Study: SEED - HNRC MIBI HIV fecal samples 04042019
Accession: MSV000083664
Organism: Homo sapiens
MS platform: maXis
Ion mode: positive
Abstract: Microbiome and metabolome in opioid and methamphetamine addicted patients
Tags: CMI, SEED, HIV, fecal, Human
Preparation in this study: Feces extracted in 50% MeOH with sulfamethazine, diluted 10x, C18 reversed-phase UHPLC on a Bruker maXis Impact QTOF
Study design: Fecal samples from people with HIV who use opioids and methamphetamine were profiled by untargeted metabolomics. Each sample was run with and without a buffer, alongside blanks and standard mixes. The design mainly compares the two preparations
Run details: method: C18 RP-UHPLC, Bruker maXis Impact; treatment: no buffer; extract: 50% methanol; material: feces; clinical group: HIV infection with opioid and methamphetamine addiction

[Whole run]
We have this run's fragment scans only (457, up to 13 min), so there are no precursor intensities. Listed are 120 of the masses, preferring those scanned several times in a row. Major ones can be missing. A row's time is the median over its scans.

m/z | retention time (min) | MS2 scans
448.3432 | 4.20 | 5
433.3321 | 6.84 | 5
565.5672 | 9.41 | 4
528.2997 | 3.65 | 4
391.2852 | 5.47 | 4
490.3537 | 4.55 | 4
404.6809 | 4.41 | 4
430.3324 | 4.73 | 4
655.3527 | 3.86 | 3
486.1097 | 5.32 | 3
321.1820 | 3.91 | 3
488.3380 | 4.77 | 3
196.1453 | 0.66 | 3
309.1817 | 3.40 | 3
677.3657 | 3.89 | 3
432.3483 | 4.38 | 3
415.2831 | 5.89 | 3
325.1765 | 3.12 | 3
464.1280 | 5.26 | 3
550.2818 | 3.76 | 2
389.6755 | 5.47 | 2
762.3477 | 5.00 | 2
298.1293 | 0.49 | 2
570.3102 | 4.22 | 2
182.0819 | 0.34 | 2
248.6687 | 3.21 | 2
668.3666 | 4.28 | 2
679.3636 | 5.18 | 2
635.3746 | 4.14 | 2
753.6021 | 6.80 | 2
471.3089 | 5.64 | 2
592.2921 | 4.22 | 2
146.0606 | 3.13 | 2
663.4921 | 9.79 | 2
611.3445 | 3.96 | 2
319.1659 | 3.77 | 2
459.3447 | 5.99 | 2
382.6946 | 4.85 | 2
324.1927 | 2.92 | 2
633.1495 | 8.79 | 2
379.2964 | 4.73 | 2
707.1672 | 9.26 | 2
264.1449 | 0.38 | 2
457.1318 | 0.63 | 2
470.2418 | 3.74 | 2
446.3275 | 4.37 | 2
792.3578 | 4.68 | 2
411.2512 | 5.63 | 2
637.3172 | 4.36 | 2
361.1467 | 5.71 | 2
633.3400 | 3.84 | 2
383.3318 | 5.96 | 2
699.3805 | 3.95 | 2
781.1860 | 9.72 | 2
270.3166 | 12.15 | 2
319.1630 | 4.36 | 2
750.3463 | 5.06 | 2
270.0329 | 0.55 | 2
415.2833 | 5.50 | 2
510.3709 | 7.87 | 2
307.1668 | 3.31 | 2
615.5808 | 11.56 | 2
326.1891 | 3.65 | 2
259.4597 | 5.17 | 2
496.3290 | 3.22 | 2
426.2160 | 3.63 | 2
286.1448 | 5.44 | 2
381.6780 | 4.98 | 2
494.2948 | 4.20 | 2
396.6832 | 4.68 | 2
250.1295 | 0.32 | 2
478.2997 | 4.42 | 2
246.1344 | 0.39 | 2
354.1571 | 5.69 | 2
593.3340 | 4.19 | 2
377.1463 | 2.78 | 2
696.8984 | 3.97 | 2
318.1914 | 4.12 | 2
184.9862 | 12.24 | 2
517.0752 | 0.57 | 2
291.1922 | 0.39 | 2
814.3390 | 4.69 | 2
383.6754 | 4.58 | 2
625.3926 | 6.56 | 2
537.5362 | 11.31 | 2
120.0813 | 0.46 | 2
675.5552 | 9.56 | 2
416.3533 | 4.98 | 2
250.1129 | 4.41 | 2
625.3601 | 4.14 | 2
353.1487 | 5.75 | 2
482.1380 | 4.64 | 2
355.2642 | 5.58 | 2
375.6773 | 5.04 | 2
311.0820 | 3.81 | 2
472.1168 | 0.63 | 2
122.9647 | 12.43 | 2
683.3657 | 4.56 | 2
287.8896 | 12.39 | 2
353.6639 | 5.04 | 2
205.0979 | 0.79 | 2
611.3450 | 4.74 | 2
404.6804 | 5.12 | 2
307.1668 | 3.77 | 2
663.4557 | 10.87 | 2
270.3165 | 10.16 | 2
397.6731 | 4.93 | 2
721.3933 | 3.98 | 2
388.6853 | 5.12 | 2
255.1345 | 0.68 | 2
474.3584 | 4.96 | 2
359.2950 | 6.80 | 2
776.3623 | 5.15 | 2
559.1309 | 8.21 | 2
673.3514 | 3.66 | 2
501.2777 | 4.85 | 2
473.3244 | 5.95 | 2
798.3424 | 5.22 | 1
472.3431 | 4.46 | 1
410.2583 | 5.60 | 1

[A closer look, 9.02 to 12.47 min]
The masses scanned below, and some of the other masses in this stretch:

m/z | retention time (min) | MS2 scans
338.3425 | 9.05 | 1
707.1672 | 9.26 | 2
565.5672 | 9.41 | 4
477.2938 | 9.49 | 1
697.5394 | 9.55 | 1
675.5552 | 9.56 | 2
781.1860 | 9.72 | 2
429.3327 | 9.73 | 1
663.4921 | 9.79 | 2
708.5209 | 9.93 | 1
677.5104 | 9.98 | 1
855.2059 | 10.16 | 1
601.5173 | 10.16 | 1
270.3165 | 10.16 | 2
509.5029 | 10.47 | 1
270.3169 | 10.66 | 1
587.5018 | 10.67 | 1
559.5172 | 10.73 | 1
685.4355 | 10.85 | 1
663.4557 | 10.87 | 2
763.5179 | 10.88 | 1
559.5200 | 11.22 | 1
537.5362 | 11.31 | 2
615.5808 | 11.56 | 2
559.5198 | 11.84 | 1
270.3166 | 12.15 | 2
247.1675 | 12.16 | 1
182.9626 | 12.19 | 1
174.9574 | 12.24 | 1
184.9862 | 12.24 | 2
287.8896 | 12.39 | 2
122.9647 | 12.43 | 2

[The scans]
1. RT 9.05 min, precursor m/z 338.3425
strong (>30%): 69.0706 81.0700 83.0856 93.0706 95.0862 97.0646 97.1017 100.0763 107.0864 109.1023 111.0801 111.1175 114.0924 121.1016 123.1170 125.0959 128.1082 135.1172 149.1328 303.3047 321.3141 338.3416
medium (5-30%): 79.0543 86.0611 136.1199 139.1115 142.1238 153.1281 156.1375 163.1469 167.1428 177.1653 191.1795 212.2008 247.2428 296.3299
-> Ion C22H44NO+, likely [M+H]+ of C22H43NO; structure open.
Annotated peaks: 69.0706 = C5H9+; 79.0543 = C6H7+; 81.0700 = C6H9+; 83.0856 = C6H11+; 86.0611 = C4H8NO+; 93.0706 = C7H9+; 95.0862 = C7H11+; 97.0646 = C6H9O+; 97.1017 = C7H13+; 100.0763 = C5H10NO+; 107.0864 = C8H11+; 109.1023 = C8H13+; 111.0801 = C7H11O+; 111.1175 = C8H15+; 114.0924 = C6H12NO+; 121.1016 = C9H13+; 123.1170 = C9H15+; 125.0959 = C8H13O+; 128.1082 = C7H14NO+; 135.1172 = C10H15+; 139.1115 = C9H15O+; 142.1238 = C8H16NO+; 149.1328 = C11H17+; 153.1281 = C10H17O+; 167.1428 = C11H19O+; 177.1653 = C13H21+; 212.2008 = C13H26NO+; 303.3047 = C22H39+; 338.3416 = C22H44NO+ (precursor)

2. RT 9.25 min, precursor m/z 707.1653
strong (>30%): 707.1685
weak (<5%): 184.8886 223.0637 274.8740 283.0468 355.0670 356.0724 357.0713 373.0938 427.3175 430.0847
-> Likely siloxane background ion. This scan alone may not settle the call.

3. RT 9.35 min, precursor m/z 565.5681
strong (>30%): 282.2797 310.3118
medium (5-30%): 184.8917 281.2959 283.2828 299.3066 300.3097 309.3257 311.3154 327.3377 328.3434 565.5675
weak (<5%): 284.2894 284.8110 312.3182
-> Likely N-[2-(hexadecanoylamino)ethyl]octadecanamide, CCCCCCCCCCCCCCCCCC(=O)NCCNC(=O)CCCCCCCCCCCCCCC or a close isomer (C36H72N2O2, [M+H]+).
Annotated peaks: 281.2959 = C18H37N2+; 282.2797 = C18H36NO+; 299.3066 = C18H39N2O+; 310.3118 = C20H40NO+; 327.3377 = C20H43N2O+; 565.5675 = C36H73N2O2+ (precursor)

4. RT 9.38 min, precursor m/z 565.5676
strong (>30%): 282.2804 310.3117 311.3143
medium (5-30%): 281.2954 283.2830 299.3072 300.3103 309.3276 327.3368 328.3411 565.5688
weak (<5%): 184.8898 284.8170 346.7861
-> Likely N-[2-(hexadecanoylamino)ethyl]octadecanamide, CCCCCCCCCCCCCCCCCC(=O)NCCNC(=O)CCCCCCCCCCCCCCC or a close isomer (C36H72N2O2, [M+H]+).
Annotated peaks: 281.2954 = C18H37N2+; 282.2804 = C18H36NO+; 299.3072 = C18H39N2O+; 309.3276 = C20H41N2+; 310.3117 = C20H40NO+; 327.3368 = C20H43N2O+; 565.5688 = C36H73N2O2+ (precursor)

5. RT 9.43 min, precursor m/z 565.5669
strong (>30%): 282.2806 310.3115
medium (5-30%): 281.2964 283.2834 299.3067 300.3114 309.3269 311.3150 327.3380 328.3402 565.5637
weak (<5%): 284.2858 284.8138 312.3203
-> Likely N-[2-(hexadecanoylamino)ethyl]octadecanamide, CCCCCCCCCCCCCCCCCC(=O)NCCNC(=O)CCCCCCCCCCCCCCC or a close isomer (C36H72N2O2, [M+H]+).
Annotated peaks: 281.2964 = C18H37N2+; 282.2806 = C18H36NO+; 299.3067 = C18H39N2O+; 309.3269 = C20H41N2+; 310.3115 = C20H40NO+; 327.3380 = C20H43N2O+; 565.5637 = C36H73N2O2+ (precursor)

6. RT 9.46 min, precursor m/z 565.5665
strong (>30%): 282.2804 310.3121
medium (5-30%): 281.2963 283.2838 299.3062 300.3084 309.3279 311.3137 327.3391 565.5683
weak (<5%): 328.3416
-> Likely N-[2-(hexadecanoylamino)ethyl]octadecanamide, CCCCCCCCCCCCCCCCCC(=O)NCCNC(=O)CCCCCCCCCCCCCCC or a close isomer (C36H72N2O2, [M+H]+).
Annotated peaks: 281.2963 = C18H37N2+; 282.2804 = C18H36NO+; 299.3062 = C18H39N2O+; 309.3279 = C20H41N2+; 310.3121 = C20H40NO+; 327.3391 = C20H43N2O+; 565.5683 = C36H73N2O2+ (precursor)

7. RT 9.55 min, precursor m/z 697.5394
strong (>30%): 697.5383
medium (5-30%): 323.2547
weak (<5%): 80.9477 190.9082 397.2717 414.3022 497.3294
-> Best ion formula, uncertain: C42H74NaO6+. This scan alone may not settle the call.

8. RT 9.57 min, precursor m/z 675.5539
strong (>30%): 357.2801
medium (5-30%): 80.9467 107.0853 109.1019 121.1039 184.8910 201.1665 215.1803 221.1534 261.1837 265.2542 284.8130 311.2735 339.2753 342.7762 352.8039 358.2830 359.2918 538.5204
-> Ion C42H75O6+, likely [M+H]+ of C42H74O6; structure open. This scan alone may not settle the call.
Annotated peaks: 107.0853 = C8H11+; 109.1019 = C8H13+; 215.1803 = C16H23+; 221.1534 = C14H21O2+; 265.2542 = C18H33O+; 311.2735 = C23H35+; 357.2801 = C24H37O2+
Possible structures for C42H74O6 [M+H]+ (probability): CCCCCCC(O)CCCCCCCCCCC(=O)OC1CCC2(C)C(CCC3C2CC(O)C2(C)C(C(C)CCC(=O)O)CCC32)C1 (in silico), p=0.07; CCCCCCC(O)CCCCCCCCCCC(=O)OC1CCC2(C)C(C1)CC(O)C1C2CCC2(C)C(C(C)CCC(=O)O)CCC12 (in silico), p=0.05; not listed, p=0.88

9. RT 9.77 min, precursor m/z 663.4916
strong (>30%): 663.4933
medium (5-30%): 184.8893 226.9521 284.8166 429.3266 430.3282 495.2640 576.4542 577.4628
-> Best ion formula, uncertain: C36H68N2NaO7+. This scan alone may not settle the call.

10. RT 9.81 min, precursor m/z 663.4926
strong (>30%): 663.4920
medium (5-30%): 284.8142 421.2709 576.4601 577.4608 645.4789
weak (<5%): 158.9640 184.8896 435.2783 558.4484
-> [M+Na]+ of C36H68N2O7; a weak lead is Topostin D (D640), CCCCCCCCCCCCCC(CC(=O)NCC(=O)NC(CO)C(=O)O)OC(=O)CCCCCCCCCCCC(C)C or something close to it.
Annotated peaks: 421.2709 = C21H38N2NaO5+; 558.4484 = C33H61NNaO4+; 576.4601 = C33H63NNaO5+; 577.4608 = C34H61N2O5+; 663.4920 = C36H68N2NaO7+ (precursor)

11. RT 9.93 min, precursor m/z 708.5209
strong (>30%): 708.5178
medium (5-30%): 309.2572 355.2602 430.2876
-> Ion C42H71NNaO6+, likely [M+Na]+ of C42H71NO6; structure open. This ion alone may not settle the call.
Annotated peaks: 355.2602 = C22H36NaO2+; 708.5178 = C42H71NNaO6+ (precursor)

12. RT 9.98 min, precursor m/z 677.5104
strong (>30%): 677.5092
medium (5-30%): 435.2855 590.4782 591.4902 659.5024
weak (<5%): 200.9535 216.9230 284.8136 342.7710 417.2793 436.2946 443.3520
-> Ion C37H70N2NaO7+, likely [M+Na]+ of C37H70N2O7; structure open. This scan alone may not settle the call.
Annotated peaks: 435.2855 = C22H40N2NaO5+; 659.5024 = C37H68N2NaO6+; 677.5092 = C37H70N2NaO7+ (precursor)
Possible structures for C37H70N2O7 [M+Na]+ (probability): CC(C)CCCCCCCCCCCC(=O)OC(CCCCCCCCCCCC(C)C)CC(=O)NCC(=O)NC(CO)C(=O)O, p=0.39; NAGlySer 15:0/17:0, CCCCCCCCCCCCCCC(=O)OC(CCCCCCCC)CCCCCCCC(=O)NCC(=O)NC(CO)C(=O)O, p=0.06; CCCC(C)CCCCCCCCCC(CC(=O)NCC(=O)NC(CO)C(=O)O)OC(=O)CCCCCCCCCCCC(C)C, p=0.04; not listed, p=0.51

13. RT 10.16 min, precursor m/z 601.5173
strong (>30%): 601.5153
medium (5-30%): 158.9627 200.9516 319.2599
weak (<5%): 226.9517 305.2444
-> Likely inorganic or metal-containing ion.

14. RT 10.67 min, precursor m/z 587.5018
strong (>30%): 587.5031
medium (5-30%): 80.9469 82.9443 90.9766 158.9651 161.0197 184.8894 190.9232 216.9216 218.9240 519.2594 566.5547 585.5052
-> Likely inorganic or metal-containing ion.

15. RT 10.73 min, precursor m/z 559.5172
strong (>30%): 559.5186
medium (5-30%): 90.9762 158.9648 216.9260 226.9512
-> Likely inorganic or metal-containing ion.

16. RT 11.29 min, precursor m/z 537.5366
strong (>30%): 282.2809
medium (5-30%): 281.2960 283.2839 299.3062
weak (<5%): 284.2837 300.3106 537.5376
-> [M+H]+ of C34H68N2O2; a weak lead is N-[2-(hexadecanoylamino)ethyl]hexadecanamide, CCCCCCCCCCCCCCCC(=O)NCCNC(=O)CCCCCCCCCCCCCCC or something close to it.
Annotated peaks: 281.2960 = C18H37N2+; 282.2809 = C18H36NO+; 299.3062 = C18H39N2O+; 537.5376 = C34H69N2O2+ (precursor)

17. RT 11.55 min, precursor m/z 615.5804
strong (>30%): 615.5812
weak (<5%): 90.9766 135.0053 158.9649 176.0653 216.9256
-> Likely inorganic or metal-containing ion.

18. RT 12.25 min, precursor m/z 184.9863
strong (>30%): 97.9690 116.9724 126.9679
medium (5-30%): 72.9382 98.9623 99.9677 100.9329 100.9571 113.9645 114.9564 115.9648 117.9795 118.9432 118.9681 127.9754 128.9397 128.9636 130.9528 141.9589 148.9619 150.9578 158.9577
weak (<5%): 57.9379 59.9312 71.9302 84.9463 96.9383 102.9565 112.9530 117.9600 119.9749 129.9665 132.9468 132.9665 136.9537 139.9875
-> Likely inorganic or metal-containing ion.

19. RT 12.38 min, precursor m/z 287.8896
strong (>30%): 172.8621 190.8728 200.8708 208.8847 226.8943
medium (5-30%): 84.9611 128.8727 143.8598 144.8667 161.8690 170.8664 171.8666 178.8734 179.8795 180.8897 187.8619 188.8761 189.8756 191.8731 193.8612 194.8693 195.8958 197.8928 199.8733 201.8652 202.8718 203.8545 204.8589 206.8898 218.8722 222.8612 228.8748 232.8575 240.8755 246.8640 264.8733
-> Likely inorganic or metal-containing ion.

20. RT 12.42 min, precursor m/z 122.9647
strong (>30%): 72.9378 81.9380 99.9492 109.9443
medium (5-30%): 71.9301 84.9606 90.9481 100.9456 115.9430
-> Likely inorganic or metal-containing ion.

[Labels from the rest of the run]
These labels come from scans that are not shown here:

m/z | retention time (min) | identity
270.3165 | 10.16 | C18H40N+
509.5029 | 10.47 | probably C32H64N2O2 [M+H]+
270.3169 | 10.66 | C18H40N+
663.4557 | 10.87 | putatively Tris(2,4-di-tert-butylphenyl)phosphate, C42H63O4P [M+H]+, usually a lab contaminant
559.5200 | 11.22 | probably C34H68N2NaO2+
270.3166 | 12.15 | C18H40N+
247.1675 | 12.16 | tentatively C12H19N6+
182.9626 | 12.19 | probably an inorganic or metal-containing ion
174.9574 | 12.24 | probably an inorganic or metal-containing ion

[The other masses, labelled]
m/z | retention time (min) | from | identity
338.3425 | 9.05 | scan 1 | probably C22H43NO [M+H]+
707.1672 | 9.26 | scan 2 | probably a siloxane background ion
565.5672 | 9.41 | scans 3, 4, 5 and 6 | likely N-[2-(hexadecanoylamino)ethyl]octadecanamide or an isomer, C36H72N2O2 [M+H]+, usually a lab contaminant
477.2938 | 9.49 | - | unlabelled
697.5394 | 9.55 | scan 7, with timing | probably [M+Na]+ of the molecule that gives 675.5552 (C42H74O6)
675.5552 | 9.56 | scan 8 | probably C42H74O6 [M+H]+
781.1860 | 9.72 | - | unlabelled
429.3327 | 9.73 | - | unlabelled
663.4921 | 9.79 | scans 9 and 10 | tentatively Topostin D (D640) or an isomer, C36H68N2O7 [M+Na]+
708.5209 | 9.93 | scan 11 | probably C42H71NO6 [M+Na]+
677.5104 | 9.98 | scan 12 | probably C37H70N2O7 [M+Na]+
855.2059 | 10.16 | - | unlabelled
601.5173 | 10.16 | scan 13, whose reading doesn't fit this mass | unlabelled
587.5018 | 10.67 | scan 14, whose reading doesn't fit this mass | unlabelled
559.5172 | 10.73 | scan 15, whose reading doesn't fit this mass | unlabelled
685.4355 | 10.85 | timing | probably [M+Na]+ of the molecule that gives 663.4557 (putatively Tris(2,4-di-tert-butylphenyl)phosphate), usually a lab contaminant
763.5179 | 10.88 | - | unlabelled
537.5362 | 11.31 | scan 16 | tentatively N-[2-(hexadecanoylamino)ethyl]hexadecanamide or an isomer, C34H68N2O2 [M+H]+, usually a lab contaminant
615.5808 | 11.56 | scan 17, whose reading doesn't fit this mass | unlabelled
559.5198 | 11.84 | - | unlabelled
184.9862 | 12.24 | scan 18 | probably an inorganic or metal-containing ion
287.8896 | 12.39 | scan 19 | probably an inorganic or metal-containing ion
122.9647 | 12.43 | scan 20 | probably an inorganic or metal-containing ion

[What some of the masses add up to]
- At 9.56 min, 2 masses probably come from one molecule, C42H74O6: 675.5552 [M+H]+ and 697.5394 [M+Na]+.
- At 10.87 min, 2 masses probably come from one molecule, putatively Tris(2,4-di-tert-butylphenyl)phosphate (C42H63O4P), usually a lab contaminant: 663.4557 [M+H]+ and 685.4355 [M+Na]+.